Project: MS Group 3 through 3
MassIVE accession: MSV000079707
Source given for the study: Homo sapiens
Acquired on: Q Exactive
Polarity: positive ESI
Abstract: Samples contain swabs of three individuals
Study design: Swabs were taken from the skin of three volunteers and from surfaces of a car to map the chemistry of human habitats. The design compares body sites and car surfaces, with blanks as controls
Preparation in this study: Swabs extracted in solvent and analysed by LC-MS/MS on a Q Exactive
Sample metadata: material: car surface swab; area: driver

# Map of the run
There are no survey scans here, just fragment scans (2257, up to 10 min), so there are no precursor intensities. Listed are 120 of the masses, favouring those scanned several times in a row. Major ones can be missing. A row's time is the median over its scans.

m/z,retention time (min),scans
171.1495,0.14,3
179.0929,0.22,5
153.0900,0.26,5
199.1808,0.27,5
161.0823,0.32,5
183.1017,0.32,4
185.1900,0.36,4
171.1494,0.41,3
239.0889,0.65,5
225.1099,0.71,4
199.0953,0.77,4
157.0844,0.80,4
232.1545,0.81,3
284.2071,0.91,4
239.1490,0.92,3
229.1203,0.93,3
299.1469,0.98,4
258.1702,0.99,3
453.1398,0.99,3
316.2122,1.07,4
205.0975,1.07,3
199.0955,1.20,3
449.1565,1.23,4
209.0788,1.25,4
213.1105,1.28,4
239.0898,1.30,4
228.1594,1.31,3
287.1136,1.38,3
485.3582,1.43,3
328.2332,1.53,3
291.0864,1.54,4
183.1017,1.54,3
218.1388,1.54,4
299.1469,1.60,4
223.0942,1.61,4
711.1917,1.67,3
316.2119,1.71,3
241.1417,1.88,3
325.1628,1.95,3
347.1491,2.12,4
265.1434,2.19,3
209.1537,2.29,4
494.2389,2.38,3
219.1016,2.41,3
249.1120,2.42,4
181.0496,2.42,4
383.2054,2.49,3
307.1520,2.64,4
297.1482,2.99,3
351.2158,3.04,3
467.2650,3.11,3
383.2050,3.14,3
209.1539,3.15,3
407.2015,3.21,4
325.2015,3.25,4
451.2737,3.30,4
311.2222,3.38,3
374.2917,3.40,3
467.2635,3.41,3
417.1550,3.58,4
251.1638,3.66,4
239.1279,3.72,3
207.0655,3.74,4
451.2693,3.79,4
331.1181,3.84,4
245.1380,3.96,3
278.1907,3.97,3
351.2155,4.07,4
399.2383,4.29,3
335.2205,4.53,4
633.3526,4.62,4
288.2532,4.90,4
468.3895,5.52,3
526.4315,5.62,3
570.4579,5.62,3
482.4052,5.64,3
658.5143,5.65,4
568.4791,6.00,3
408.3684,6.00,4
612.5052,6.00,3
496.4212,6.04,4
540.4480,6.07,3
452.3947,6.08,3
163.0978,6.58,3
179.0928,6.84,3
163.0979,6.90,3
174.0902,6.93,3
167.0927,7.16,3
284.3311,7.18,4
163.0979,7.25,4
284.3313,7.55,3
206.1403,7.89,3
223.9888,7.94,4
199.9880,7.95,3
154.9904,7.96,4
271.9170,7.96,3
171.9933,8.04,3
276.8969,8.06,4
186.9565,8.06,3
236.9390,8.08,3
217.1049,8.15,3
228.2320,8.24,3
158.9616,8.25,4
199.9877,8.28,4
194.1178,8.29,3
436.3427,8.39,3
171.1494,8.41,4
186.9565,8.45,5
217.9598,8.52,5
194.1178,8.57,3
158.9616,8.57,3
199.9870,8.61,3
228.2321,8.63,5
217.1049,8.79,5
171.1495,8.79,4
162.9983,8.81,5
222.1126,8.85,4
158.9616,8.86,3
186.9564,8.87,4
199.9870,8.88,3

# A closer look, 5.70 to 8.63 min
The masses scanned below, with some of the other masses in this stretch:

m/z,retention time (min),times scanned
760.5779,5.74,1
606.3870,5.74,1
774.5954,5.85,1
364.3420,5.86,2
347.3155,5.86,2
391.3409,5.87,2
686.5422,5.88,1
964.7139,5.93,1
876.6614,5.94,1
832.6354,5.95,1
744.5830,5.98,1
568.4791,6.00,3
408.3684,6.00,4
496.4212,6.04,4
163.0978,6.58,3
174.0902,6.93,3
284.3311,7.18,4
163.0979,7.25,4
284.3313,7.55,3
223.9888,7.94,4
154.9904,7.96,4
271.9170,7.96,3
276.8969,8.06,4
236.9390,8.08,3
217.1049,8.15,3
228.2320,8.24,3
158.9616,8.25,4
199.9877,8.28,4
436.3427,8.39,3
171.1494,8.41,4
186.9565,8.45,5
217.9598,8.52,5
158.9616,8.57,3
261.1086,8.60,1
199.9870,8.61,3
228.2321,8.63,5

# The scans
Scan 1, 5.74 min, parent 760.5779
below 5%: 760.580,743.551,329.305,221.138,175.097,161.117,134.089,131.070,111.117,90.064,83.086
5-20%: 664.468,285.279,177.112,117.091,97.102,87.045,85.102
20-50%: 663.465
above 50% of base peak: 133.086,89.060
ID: Ion C38H82NO13+, likely [M+NH4]+ of C38H78O13; structure open. (p = 0.97). Class: Organooxygen compounds.
Assigned peaks:
  m/z 85.102 C6H13+
  m/z 87.045 C4H7O2+
  m/z 89.060 C4H9O2+
  m/z 97.102 C7H13+
  m/z 117.091 C6H13O2+
  m/z 133.086 C6H13O3+
  m/z 177.112 C8H17O4+
  m/z 285.279 C18H37O2+
  m/z 760.580 C38H82NO13+ (precursor)

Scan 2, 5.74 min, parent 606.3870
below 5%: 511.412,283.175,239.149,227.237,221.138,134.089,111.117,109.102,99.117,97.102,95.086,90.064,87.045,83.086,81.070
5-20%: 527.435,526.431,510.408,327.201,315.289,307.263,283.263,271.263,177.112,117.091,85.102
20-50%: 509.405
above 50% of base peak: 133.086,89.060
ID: Ion C27H60NO11S+, likely [M+NH4]+ of C27H56O11S; structure open. (p = 0.90). Class: Organic sulfuric acids and derivatives.
Assigned peaks:
  m/z 85.102 C6H13+
  m/z 87.045 C4H7O2+
  m/z 89.060 C4H9O2+
  m/z 97.102 C7H13+
  m/z 117.091 C6H13O2+
  m/z 133.086 C6H13O3+
  m/z 177.112 C8H17O4+
  m/z 271.263 C17H35O2+
  m/z 283.263 C18H35O2+
  m/z 307.263 C20H35O2+
  m/z 315.289 C19H39O3+
  m/z 327.201 C14H31O8+
  m/z 509.405 C27H57O8+ loss of H3NO3S
Candidates for C27H56O11S [M+NH4]+, with the chance of each:
  CCCCCCCCCCCCCOCCOCCOCCOCCOCCOCCOCCOS(=O)(=O)O, p=47%
  not listed, p=53%

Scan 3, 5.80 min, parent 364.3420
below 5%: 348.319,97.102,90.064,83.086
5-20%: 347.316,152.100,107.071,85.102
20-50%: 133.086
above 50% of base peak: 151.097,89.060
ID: [M+NH4]+ of C20H42O4; a weak lead is 2-[2-(2-tetradecoxyethoxy)ethoxy]ethanol, CCCCCCCCCCCCCCOCCOCCOCCO or something close to it. (p = 0.61). Class: Organooxygen compounds.
Assigned peaks:
  m/z 85.102 C6H13+
  m/z 107.071 C4H11O3+
  m/z 151.097 C6H15O4+
  m/z 347.316 C20H43O4+ loss of NH3

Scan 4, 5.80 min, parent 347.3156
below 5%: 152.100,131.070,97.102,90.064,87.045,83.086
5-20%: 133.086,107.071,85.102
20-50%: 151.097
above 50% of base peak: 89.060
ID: Appears at about the same time as scan 3, and the two masses fit one molecule, C20H42O4, as [M+NH4]+ there and [M+H]+ here. So this ion is probably C20H43O4+.
Assigned peaks:
  m/z 85.102 C6H13+
  m/z 107.071 C4H11O3+
  m/z 151.097 C6H15O4+

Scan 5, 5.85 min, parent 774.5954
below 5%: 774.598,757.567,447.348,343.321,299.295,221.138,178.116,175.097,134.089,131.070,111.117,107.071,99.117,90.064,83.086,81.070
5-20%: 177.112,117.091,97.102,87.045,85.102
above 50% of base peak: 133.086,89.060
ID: Ion C39H84NO13+, likely [M+NH4]+ of C39H80O13; structure open. (p = 0.99). Class: Organooxygen compounds.
Assigned peaks:
  m/z 83.086 C6H11+
  m/z 85.102 C6H13+
  m/z 87.045 C4H7O2+
  m/z 89.060 C4H9O2+
  m/z 97.102 C7H13+
  m/z 117.091 C6H13O2+
  m/z 133.086 C6H13O3+
  m/z 177.112 C8H17O4+
  m/z 299.295 C19H39O2+
  m/z 774.598 C39H84NO13+ (precursor)
Candidates for C39H80O13 [M+NH4]+, with the chance of each:
  CCCCCCCCCCCCCCCOCCOCCOCCOCCOCCOCCOCCOCCOCCOCCOCCOCCO, p=49%
  not listed, p=51%

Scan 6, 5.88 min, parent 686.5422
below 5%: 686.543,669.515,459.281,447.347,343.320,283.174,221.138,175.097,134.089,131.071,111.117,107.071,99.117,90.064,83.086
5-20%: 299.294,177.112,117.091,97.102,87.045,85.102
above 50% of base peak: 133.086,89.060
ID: Ion C35H76NO11+, likely [M+NH4]+ of C35H72O11; structure open. (p = 0.98). Class: Organooxygen compounds.
Assigned peaks:
  m/z 83.086 C6H11+
  m/z 85.102 C6H13+
  m/z 87.045 C4H7O2+
  m/z 89.060 C4H9O2+
  m/z 97.102 C7H13+
  m/z 117.091 C6H13O2+
  m/z 133.086 C6H13O3+
  m/z 177.112 C8H17O4+
  m/z 299.294 C19H39O2+
  m/z 669.515 C35H73O11+ loss of NH3
  m/z 686.543 C35H76NO11+ (precursor)
Candidates for C35H72O11 [M+NH4]+, with the chance of each:
  CCCCCCCCCCCCCCCOCCOCCOCCOCCOCCOCCOCCOCCOCCOCCO, p=61%
  not listed, p=39%

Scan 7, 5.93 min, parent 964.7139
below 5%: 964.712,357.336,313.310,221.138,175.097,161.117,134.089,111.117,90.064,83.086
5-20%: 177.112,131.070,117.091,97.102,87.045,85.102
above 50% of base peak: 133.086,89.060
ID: Ion C48H102NO17+, likely [M+NH4]+ of C48H98O17; structure open. (p = 0.96).
Assigned peaks:
  m/z 83.086 C6H11+
  m/z 85.102 C6H13+
  m/z 87.045 C4H7O2+
  m/z 89.060 C4H9O2+
  m/z 97.102 C7H13+
  m/z 117.091 C6H13O2+
  m/z 131.070 C6H11O3+
  m/z 133.086 C6H13O3+
  m/z 177.112 C8H17O4+
  m/z 964.712 C48H102NO17+ (precursor)

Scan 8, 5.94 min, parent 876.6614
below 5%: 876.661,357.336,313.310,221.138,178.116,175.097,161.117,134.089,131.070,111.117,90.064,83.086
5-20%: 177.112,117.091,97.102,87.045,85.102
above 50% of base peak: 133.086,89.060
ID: Ion C44H94NO15+, likely [M+NH4]+ of C44H90O15; structure open. (p = 0.96). Class: Organooxygen compounds.
Assigned peaks:
  m/z 83.086 C6H11+
  m/z 85.102 C6H13+
  m/z 87.045 C4H7O2+
  m/z 89.060 C4H9O2+
  m/z 97.102 C7H13+
  m/z 117.091 C6H13O2+
  m/z 131.070 C6H11O3+
  m/z 133.086 C6H13O3+
  m/z 177.112 C8H17O4+
  m/z 313.310 C20H41O2+
  m/z 876.661 C44H94NO15+ (precursor)
Candidates for C44H90O15 [M+NH4]+, with the chance of each:
  CCCCCCCCCCCCCCCCOCCOCCOCCOCCOCCOCCOCCOCCOCCOCCOCCOCCOCCOCCO, p=43%
  not listed, p=57%

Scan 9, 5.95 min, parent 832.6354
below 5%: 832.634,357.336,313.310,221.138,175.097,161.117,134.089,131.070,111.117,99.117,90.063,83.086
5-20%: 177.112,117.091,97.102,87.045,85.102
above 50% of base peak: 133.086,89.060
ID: Ion C42H90NO14+, likely [M+NH4]+ of C42H86O14; structure open. (p = 0.96). Class: Organooxygen compounds.
Assigned peaks:
  m/z 83.086 C6H11+
  m/z 85.102 C6H13+
  m/z 87.045 C4H7O2+
  m/z 89.060 C4H9O2+
  m/z 97.102 C7H13+
  m/z 117.091 C6H13O2+
  m/z 133.086 C6H13O3+
  m/z 177.112 C8H17O4+
  m/z 313.310 C20H41O2+
  m/z 832.634 C42H90NO14+ (precursor)

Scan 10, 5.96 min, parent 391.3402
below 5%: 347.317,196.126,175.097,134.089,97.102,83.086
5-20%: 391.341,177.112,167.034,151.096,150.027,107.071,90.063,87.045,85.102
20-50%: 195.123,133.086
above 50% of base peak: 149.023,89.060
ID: Ion formula C22H47O5+; adduct and structure open. (p = 1.00). Class: Organooxygen compounds.
Assigned peaks:
  m/z 85.102 C6H13+
  m/z 87.045 C4H7O2+
  m/z 107.071 C4H11O3+
  m/z 151.096 C6H15O4+
  m/z 195.123 C8H19O5+
  m/z 391.341 C22H47O5+ (precursor)

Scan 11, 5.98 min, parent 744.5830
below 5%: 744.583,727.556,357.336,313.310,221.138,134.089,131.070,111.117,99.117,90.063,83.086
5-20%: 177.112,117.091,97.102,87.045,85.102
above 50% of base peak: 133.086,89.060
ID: Ion C38H82NO12+, likely [M+NH4]+ of C38H78O12; structure open. (p = 0.96). Class: Organooxygen compounds.
Assigned peaks:
  m/z 83.086 C6H11+
  m/z 85.102 C6H13+
  m/z 87.045 C4H7O2+
  m/z 89.060 C4H9O2+
  m/z 97.102 C7H13+
  m/z 111.117 C8H15+
  m/z 117.091 C6H13O2+
  m/z 133.086 C6H13O3+
  m/z 177.112 C8H17O4+
  m/z 221.138 C10H21O5+
  m/z 313.310 C20H41O2+
  m/z 744.583 C38H82NO12+ (precursor)
Candidates for C38H78O12 [M+NH4]+, with the chance of each:
  CCCCCCCCCCCCCCCCOCCOCCOCCOCCOCCOCCOCCOCCOCCOCCOCCO, p=44%
  not listed, p=56%

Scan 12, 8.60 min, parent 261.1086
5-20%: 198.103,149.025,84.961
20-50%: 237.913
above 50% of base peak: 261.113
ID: Reads as inorganic or metal-containing ion. A better scan would help confirm this. (p = 0.78)

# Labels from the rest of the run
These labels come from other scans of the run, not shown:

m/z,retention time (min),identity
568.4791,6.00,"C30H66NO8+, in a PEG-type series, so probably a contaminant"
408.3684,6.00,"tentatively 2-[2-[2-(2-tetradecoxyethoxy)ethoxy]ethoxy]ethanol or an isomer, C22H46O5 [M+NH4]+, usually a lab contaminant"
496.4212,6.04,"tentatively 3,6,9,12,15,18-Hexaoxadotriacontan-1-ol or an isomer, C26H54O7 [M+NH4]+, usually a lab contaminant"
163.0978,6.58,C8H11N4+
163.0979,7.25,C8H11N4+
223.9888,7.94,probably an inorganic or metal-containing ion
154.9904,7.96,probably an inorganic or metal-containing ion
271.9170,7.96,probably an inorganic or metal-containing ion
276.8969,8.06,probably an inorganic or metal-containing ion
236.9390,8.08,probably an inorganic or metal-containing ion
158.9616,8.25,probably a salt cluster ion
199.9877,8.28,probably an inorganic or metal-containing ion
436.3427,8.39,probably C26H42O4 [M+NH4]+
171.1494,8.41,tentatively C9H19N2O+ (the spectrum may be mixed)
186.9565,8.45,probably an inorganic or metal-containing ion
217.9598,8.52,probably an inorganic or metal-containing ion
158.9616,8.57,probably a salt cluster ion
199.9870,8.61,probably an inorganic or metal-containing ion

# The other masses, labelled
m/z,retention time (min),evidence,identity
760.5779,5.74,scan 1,probably C38H78O13 [M+NH4]+
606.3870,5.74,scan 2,"probably C27H56O11S [M+NH4]+, in a PEG-type series, so probably a contaminant"
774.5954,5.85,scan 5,"probably C39H80O13 [M+NH4]+, in a PEG-type series, so probably a contaminant"
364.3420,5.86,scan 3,"tentatively 2-[2-(2-tetradecoxyethoxy)ethoxy]ethanol or an isomer, C20H42O4 [M+NH4]+, usually a lab contaminant"
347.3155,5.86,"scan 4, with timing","probably [M+H]+ of the molecule that gives 364.3420 (tentatively 2-[2-(2-tetradecoxyethoxy)ethoxy]ethanol or an isomer), usually a lab contaminant"
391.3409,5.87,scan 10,C22H47O5+
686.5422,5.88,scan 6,"probably C35H72O11 [M+NH4]+, in a PEG-type series, so probably a contaminant"
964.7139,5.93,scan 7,"probably C48H98O17 [M+NH4]+, in a PEG-type series, so probably a contaminant"
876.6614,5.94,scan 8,"probably C44H90O15 [M+NH4]+, in a PEG-type series, so probably a contaminant"
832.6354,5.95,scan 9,"probably C42H86O14 [M+NH4]+, in a PEG-type series, so probably a contaminant"
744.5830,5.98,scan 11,"probably C38H78O12 [M+NH4]+, in a PEG-type series, so probably a contaminant"
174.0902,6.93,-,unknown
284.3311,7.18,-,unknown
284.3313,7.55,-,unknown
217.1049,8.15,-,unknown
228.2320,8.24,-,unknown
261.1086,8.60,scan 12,probably an inorganic or metal-containing ion
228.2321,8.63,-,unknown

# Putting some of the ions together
- At 5.86 min, 2 masses probably come from one molecule, tentatively 2-[2-(2-tetradecoxyethoxy)ethoxy]ethanol or an isomer (C20H42O4), usually a lab contaminant: 364.3420 [M+NH4]+ and 347.3155 [M+H]+.